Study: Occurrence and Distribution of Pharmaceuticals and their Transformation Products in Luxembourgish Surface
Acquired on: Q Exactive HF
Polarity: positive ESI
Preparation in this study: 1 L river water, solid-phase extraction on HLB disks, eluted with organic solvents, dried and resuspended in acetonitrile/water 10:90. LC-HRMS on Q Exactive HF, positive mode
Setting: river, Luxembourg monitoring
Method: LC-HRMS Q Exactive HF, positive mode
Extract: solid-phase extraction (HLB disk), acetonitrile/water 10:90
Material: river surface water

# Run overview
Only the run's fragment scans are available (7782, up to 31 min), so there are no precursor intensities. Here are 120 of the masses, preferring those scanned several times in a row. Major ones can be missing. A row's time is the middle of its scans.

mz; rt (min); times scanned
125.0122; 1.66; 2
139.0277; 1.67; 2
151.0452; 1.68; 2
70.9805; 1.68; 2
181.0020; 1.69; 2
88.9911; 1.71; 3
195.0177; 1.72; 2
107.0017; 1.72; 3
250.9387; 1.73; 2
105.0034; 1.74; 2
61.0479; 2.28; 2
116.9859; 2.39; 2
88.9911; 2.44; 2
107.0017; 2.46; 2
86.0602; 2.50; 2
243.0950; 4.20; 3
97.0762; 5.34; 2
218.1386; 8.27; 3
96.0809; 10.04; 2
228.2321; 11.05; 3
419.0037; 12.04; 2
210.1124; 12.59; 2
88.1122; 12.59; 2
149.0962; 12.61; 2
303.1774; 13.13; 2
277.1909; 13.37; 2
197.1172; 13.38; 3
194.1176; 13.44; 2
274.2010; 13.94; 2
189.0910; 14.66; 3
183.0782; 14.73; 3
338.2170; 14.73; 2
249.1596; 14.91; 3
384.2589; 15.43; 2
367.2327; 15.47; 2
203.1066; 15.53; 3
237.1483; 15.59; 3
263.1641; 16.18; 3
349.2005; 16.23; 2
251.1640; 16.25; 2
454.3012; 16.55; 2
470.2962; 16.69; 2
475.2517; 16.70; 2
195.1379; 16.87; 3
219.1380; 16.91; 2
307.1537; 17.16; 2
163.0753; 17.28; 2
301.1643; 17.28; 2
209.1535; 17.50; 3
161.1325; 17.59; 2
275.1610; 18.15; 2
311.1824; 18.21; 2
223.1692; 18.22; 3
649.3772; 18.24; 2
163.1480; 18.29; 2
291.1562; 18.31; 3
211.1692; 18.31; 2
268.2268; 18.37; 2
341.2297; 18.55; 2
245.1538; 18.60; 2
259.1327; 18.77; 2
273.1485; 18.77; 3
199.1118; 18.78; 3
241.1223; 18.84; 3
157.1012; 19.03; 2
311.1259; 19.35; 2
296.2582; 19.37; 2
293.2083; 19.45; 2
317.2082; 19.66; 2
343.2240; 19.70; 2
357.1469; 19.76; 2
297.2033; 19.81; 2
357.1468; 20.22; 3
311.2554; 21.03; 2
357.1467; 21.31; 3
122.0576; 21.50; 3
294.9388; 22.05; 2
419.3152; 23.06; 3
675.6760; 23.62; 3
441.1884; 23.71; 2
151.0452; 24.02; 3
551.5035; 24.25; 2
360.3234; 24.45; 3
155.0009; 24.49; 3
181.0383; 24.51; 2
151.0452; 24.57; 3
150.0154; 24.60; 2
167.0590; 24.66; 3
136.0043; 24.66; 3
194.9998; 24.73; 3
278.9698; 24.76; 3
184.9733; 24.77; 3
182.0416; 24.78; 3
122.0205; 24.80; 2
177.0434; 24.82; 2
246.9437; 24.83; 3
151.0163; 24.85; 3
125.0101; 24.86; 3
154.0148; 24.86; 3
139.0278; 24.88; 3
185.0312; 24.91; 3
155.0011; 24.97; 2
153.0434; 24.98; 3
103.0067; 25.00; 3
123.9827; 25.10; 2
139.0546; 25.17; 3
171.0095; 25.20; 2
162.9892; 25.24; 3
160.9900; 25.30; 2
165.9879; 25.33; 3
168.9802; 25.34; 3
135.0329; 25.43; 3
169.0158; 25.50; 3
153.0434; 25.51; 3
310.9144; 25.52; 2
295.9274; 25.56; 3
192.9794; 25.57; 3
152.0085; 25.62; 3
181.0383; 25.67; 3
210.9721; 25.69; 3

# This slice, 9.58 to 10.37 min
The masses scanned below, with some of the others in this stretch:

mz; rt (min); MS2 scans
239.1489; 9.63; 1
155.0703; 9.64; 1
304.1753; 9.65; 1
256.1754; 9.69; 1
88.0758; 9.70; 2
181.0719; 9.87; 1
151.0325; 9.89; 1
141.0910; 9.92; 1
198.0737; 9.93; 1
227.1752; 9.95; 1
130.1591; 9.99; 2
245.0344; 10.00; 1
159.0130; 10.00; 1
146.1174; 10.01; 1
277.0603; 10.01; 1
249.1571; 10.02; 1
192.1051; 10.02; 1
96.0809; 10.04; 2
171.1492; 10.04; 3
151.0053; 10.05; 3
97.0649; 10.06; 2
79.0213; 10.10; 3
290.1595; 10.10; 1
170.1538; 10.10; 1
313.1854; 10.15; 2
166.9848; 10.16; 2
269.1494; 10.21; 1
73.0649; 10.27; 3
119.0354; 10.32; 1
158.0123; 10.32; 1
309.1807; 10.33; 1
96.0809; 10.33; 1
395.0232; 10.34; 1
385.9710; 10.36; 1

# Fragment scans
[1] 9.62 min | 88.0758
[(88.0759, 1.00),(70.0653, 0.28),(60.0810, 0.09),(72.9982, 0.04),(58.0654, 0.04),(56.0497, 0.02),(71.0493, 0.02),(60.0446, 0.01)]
Likely formula C4H9NO ([M+H]+, ion C4H10NO+).
Annotated peaks: 88.0759 C4H10NO+ (precursor) | 71.0493 C4H7O+ loss of NH3 | 70.0653 C4H8N+ loss of H2O | 60.0810 C3H10N+ loss of CO | 58.0654 C3H8N+ loss of CH2O | 56.0497 C3H6N+ loss of CH4O
Ranked candidates for C4H9NO [M+H]+: 2-methylazetidin-2-ol, CC1(O)CCN1, p=0.04 | 3-aminobut-3-en-2-ol, C=C(N)C(C)O, p=0.04 | 1-imino-2-methylpropan-2-ol, CC(C)(O)C=N, p=0.03 | not listed, p=0.89

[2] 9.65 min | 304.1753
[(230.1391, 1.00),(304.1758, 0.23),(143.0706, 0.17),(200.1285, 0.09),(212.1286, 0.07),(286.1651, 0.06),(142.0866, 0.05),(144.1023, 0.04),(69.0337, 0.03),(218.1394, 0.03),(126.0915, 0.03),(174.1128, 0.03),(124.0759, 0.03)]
Likely formula C14H25NO6 ([M+H]+, ion C14H26NO6+). Class: Carboxylic acids and derivatives.
Annotated peaks: 304.1758 C14H26NO6+ (precursor) | 286.1651 C14H24NO5+ loss of H2O | 230.1391 C11H20NO4+ loss of C3H6O2 | 212.1286 C11H18NO3+ loss of C3H8O3 | 200.1285 C10H18NO3+ | 143.0706 C7H11O3+ | 142.0866 C7H12NO2+

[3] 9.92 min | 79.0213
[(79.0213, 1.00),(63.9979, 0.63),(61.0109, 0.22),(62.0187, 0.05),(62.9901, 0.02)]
[M+H]+ of C2H6OS: Dimethyl sulfoxide, C[S+](C)[O-].
Annotated peaks: 79.0213 C2H7OS+ (precursor) | 61.0109 C2H5S+ loss of H2O
Ranked candidates for C2H6OS [M+H]+: Dimethyl sulfoxide, C[S+](C)[O-], p=0.90 | not listed, p=0.10

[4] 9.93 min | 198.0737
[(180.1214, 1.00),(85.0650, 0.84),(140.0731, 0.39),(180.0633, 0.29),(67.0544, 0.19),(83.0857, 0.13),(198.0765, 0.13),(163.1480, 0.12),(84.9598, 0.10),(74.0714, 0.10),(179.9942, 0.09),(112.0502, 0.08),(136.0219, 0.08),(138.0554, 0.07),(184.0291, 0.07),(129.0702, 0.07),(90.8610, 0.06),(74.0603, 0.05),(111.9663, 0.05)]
Best ion formula, uncertain: C9H12NO4+.

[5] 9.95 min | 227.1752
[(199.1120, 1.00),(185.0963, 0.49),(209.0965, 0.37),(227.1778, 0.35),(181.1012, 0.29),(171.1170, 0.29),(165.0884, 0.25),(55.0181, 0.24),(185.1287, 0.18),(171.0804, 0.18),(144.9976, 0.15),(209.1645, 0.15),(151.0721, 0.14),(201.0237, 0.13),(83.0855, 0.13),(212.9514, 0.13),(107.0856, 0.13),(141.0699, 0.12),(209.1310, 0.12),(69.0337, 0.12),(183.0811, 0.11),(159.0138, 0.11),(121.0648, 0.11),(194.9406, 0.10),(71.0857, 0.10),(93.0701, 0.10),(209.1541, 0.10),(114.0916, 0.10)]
Best ion formula, uncertain: C12H23N2O2+. This scan alone may not settle the call.

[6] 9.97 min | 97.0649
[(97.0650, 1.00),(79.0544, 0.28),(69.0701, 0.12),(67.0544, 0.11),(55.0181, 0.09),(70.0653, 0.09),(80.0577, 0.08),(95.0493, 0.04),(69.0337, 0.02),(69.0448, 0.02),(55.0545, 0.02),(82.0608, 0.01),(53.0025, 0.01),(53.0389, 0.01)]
Neutral losses: H2O to 79.0544, CO to 69.0701, CH2O to 67.0544, C3H6 to 55.0181. Small ions: 95.0493 C6H7O+, 79.0544 C6H7+, 69.0701 C5H9+, 69.0448 C3H5N2+, 69.0337 C4H5O+, 67.0544 C5H7+, 55.0545 C4H7+, 55.0181 C3H3O+.

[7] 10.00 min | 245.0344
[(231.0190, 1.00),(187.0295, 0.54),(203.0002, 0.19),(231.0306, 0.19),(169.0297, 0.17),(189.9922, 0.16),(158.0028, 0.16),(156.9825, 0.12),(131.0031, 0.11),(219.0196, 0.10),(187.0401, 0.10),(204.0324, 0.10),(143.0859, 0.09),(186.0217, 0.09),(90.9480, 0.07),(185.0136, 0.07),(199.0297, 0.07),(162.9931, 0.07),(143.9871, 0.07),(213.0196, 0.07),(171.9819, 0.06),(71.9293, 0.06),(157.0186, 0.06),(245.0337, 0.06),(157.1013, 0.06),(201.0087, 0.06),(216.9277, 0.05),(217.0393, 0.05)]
Likely iron adduct ion: FeC8H15NO4+.

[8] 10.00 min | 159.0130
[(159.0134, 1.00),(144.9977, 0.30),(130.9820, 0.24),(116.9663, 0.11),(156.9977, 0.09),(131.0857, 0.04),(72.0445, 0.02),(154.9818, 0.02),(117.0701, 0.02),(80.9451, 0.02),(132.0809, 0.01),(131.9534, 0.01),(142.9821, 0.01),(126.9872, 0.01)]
Neutral losses: C2H4 to 130.9820, C3H6 to 116.9663.

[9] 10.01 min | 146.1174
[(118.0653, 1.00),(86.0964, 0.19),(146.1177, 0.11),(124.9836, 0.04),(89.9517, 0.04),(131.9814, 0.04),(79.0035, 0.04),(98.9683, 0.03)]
Best ion formula, uncertain: C7H16NO2+.

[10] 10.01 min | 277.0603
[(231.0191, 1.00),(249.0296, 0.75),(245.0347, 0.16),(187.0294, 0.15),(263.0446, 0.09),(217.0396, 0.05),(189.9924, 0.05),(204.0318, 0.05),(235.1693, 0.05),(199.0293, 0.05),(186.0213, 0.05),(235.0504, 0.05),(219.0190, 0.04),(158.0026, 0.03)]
Likely iron adduct ion: FeC9H19NO5+.

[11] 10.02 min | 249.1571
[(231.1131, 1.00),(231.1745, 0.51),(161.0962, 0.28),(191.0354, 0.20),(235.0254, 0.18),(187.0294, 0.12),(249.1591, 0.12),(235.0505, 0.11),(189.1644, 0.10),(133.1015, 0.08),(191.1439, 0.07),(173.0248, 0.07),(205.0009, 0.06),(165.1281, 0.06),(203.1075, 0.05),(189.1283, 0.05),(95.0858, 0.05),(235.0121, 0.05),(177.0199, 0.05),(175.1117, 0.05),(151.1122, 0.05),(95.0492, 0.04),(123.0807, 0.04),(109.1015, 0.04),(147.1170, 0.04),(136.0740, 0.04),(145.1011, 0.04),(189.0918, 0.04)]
Best ion formula, uncertain: C12H22N2NaO2+. This ion alone may not settle the call. Much of the strong signal is not assigned to this ion.

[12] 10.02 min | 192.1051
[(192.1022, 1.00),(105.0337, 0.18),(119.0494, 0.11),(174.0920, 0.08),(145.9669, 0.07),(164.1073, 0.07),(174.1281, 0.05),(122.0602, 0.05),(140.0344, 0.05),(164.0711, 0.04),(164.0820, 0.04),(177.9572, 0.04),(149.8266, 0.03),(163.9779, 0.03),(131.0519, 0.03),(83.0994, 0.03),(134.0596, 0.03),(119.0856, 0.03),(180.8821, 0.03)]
Unknown.

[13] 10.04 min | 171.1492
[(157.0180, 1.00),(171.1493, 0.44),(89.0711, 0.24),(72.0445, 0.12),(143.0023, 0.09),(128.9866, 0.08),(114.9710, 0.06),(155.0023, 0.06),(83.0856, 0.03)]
Best ion formula, uncertain: C9H19N2O+. Much of the strong signal is not assigned to this ion.

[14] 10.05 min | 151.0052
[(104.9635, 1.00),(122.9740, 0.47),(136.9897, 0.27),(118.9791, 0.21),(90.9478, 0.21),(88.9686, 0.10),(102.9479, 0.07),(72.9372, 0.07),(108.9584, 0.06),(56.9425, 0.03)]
Reads as inorganic or metal-containing ion.

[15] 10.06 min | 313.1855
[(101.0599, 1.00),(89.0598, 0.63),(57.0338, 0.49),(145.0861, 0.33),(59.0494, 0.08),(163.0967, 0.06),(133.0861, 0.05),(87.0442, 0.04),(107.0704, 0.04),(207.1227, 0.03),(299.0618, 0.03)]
Likely formula C13H28O8 ([M+H]+, ion C13H29O8+). Class: Glycerolipids.
Annotated peaks: 163.0967 C7H15O4+ | 145.0861 C7H13O3+ | 133.0861 C6H13O3+ | 107.0704 C4H11O3+ | 101.0599 C5H9O2+ | 89.0598 C4H9O2+ | 87.0442 C4H7O2+ | 59.0494 C3H7O+ | 57.0338 C3H5O+
Ranked candidates for C13H28O8 [M+H]+: OCCOCCOCCOCC(O)COCCOCCO (in silico), p=0.13 | OCCOCCOCCOCC(CO)OCCOCCO, p=0.08 | OCCOCCOCC(COCCO)OCCOCCO, p=0.04 | pentaerythritol ethoxylate (3/4 EO/OH), OCCOCC(COCCO)(COCCO)COCCO, p=0.03 | not listed, p=0.72

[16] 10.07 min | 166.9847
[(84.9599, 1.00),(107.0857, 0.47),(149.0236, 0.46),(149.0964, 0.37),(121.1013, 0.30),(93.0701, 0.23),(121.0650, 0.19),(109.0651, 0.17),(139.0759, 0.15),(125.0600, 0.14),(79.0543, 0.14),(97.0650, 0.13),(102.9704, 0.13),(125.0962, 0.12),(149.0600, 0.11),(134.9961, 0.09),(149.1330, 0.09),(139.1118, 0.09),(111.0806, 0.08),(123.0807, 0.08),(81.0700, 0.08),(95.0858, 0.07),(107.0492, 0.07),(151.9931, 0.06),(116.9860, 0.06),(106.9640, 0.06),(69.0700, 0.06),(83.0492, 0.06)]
Not annotated.

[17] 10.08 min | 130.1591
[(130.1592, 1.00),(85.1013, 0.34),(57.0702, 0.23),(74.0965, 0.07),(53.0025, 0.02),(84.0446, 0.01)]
Ion formula C8H20N+; adduct and structure open. Class: Organonitrogen compounds.
Annotated peaks: 130.1592 C8H20N+ (precursor) | 85.1013 C6H13+ loss of C2H7N | 74.0965 C4H12N+ loss of C4H8 | 57.0702 C4H9+ loss of C4H11N

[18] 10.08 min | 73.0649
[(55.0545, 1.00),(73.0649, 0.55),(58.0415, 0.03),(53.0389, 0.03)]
Likely formula C4H8O ([M+H]+, ion C4H9O+). Class: Organooxygen compounds.
Annotated peaks: 73.0649 C4H9O+ (precursor) | 55.0545 C4H7+ loss of H2O
Ranked candidates for C4H8O [M+H]+: Butanone, CCC(C)=O, p=0.47 | 2-methylpropanal, CC(C)C=O, p=0.11 | not listed, p=0.42

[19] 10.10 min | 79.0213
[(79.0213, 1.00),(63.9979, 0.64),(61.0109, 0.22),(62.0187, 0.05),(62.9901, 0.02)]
[M+H]+ of C2H6OS: Dimethyl sulfoxide, C[S+](C)[O-].
Annotated peaks: 79.0213 C2H7OS+ (precursor) | 61.0109 C2H5S+ loss of H2O
Ranked candidates for C2H6OS [M+H]+: Dimethyl sulfoxide, C[S+](C)[O-], p=0.90 | not listed, p=0.10

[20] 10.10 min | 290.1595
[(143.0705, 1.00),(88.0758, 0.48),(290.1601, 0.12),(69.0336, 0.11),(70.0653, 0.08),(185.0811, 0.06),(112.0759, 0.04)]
Likely formula C13H23NO6 ([M+H]+, ion C13H24NO6+).
Annotated peaks: 290.1601 C13H24NO6+ (precursor) | 185.0811 C9H13O4+ | 143.0705 C7H11O3+ | 88.0758 C4H10NO+ | 70.0653 C4H8N+ | 69.0336 C4H5O+

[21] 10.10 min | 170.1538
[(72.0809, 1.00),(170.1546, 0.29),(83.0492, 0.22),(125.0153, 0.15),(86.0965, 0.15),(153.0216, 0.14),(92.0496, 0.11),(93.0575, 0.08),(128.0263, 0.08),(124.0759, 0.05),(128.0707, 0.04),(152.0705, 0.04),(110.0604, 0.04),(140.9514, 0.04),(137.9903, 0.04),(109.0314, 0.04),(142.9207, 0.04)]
Ion formula C10H20NO+; adduct and structure open.
Annotated peaks: 170.1546 C10H20NO+ (precursor) | 86.0965 C5H12N+ loss of C5H8O | 83.0492 C5H7O+ loss of C5H13N | 72.0809 C4H10N+ loss of C6H10O
Ranked candidates for C10H19NO [M+H]+: CC=C(C)C(=O)NCC(C)CC (in silico), p=0.05 | 3-methyl-N-(3-methylbutyl)but-2-enamide, CC(C)=CC(=O)NCCC(C)C, p=0.04 | CCC(C)CNC(=O)C=C(C)C (in silico), p=0.04 | not listed, p=0.87

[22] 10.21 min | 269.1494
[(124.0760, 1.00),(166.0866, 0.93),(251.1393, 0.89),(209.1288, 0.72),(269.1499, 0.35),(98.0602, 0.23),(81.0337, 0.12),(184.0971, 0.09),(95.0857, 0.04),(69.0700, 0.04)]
Likely formula C13H20N2O4 ([M+H]+, ion C13H21N2O4+).
Annotated peaks: 269.1499 C13H21N2O4+ (precursor) | 251.1393 C13H19N2O3+ loss of H2O | 209.1288 C11H17N2O2+ loss of C2H4O2 | 184.0971 C9H14NO3+ loss of C4H7NO | 166.0866 C9H12NO2+ | 124.0760 C7H10NO+ | 98.0602 C5H8NO+ | 95.0857 C7H11+ | 81.0337 C5H5O+
Ranked candidates for C13H20N2O4 [M+H]+: O=C(O)CC(CCN1CCCC1=O)N1CCCC1=O (in silico), p=0.15 | not listed, p=0.85

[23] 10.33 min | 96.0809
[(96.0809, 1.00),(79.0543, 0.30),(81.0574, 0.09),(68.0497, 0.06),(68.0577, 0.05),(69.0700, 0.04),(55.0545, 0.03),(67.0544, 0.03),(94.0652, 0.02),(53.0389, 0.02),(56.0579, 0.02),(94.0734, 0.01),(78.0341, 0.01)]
Ion formula C6H10N+; adduct and structure open.
Annotated peaks: 79.0543 C6H7+ loss of NH3 | 69.0700 C5H9+ loss of HCN | 68.0497 C4H6N+ loss of C2H4 | 67.0544 C5H7+ loss of CH3N | 55.0545 C4H7+ loss of C2H3N | 53.0389 C4H5+ loss of C2H5N

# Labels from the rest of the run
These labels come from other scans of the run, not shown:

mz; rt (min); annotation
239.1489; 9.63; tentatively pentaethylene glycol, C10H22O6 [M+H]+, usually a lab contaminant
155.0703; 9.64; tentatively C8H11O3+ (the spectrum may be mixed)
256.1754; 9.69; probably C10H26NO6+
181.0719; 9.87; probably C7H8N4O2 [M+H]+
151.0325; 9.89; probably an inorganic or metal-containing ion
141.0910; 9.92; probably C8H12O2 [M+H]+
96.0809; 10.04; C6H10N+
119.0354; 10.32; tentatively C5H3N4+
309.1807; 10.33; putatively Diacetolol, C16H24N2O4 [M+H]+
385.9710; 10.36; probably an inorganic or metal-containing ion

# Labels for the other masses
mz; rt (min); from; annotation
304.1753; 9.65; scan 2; probably C14H25NO6 [M+H]+
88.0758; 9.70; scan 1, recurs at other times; probably C4H9NO [M+H]+ (perhaps background, or a peak's tail)
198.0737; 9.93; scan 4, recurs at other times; tentatively C9H12NO4+ (perhaps background, or a peak's tail)
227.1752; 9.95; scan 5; tentatively C12H23N2O2+
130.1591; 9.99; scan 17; C8H20N+
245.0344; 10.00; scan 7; probably an iron adduct ion
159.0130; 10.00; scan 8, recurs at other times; not assigned (perhaps background, or a peak's tail)
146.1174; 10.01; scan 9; tentatively C7H16NO2+
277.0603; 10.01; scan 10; probably an iron adduct ion
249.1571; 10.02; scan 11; tentatively C12H22N2NaO2+ (the spectrum may be mixed)
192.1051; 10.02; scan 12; not assigned
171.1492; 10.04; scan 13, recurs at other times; tentatively C9H19N2O+ (the spectrum may be mixed) (perhaps background, or a peak's tail)
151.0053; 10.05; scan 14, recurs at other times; probably an inorganic or metal-containing ion (perhaps background, or a peak's tail)
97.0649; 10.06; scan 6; not assigned
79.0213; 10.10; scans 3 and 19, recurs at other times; Dimethyl sulfoxide, C2H6OS [M+H]+, usually a lab contaminant (perhaps background, or a peak's tail)
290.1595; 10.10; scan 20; probably C13H23NO6 [M+H]+
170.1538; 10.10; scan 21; C10H20NO+
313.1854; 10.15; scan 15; probably C13H28O8 [M+H]+
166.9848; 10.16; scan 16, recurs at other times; not assigned (perhaps background, or a peak's tail)
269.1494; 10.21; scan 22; probably C13H20N2O4 [M+H]+
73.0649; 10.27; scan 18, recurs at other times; probably C4H8O [M+H]+ (perhaps background, or a peak's tail)
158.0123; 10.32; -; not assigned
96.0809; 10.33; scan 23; C6H10N+
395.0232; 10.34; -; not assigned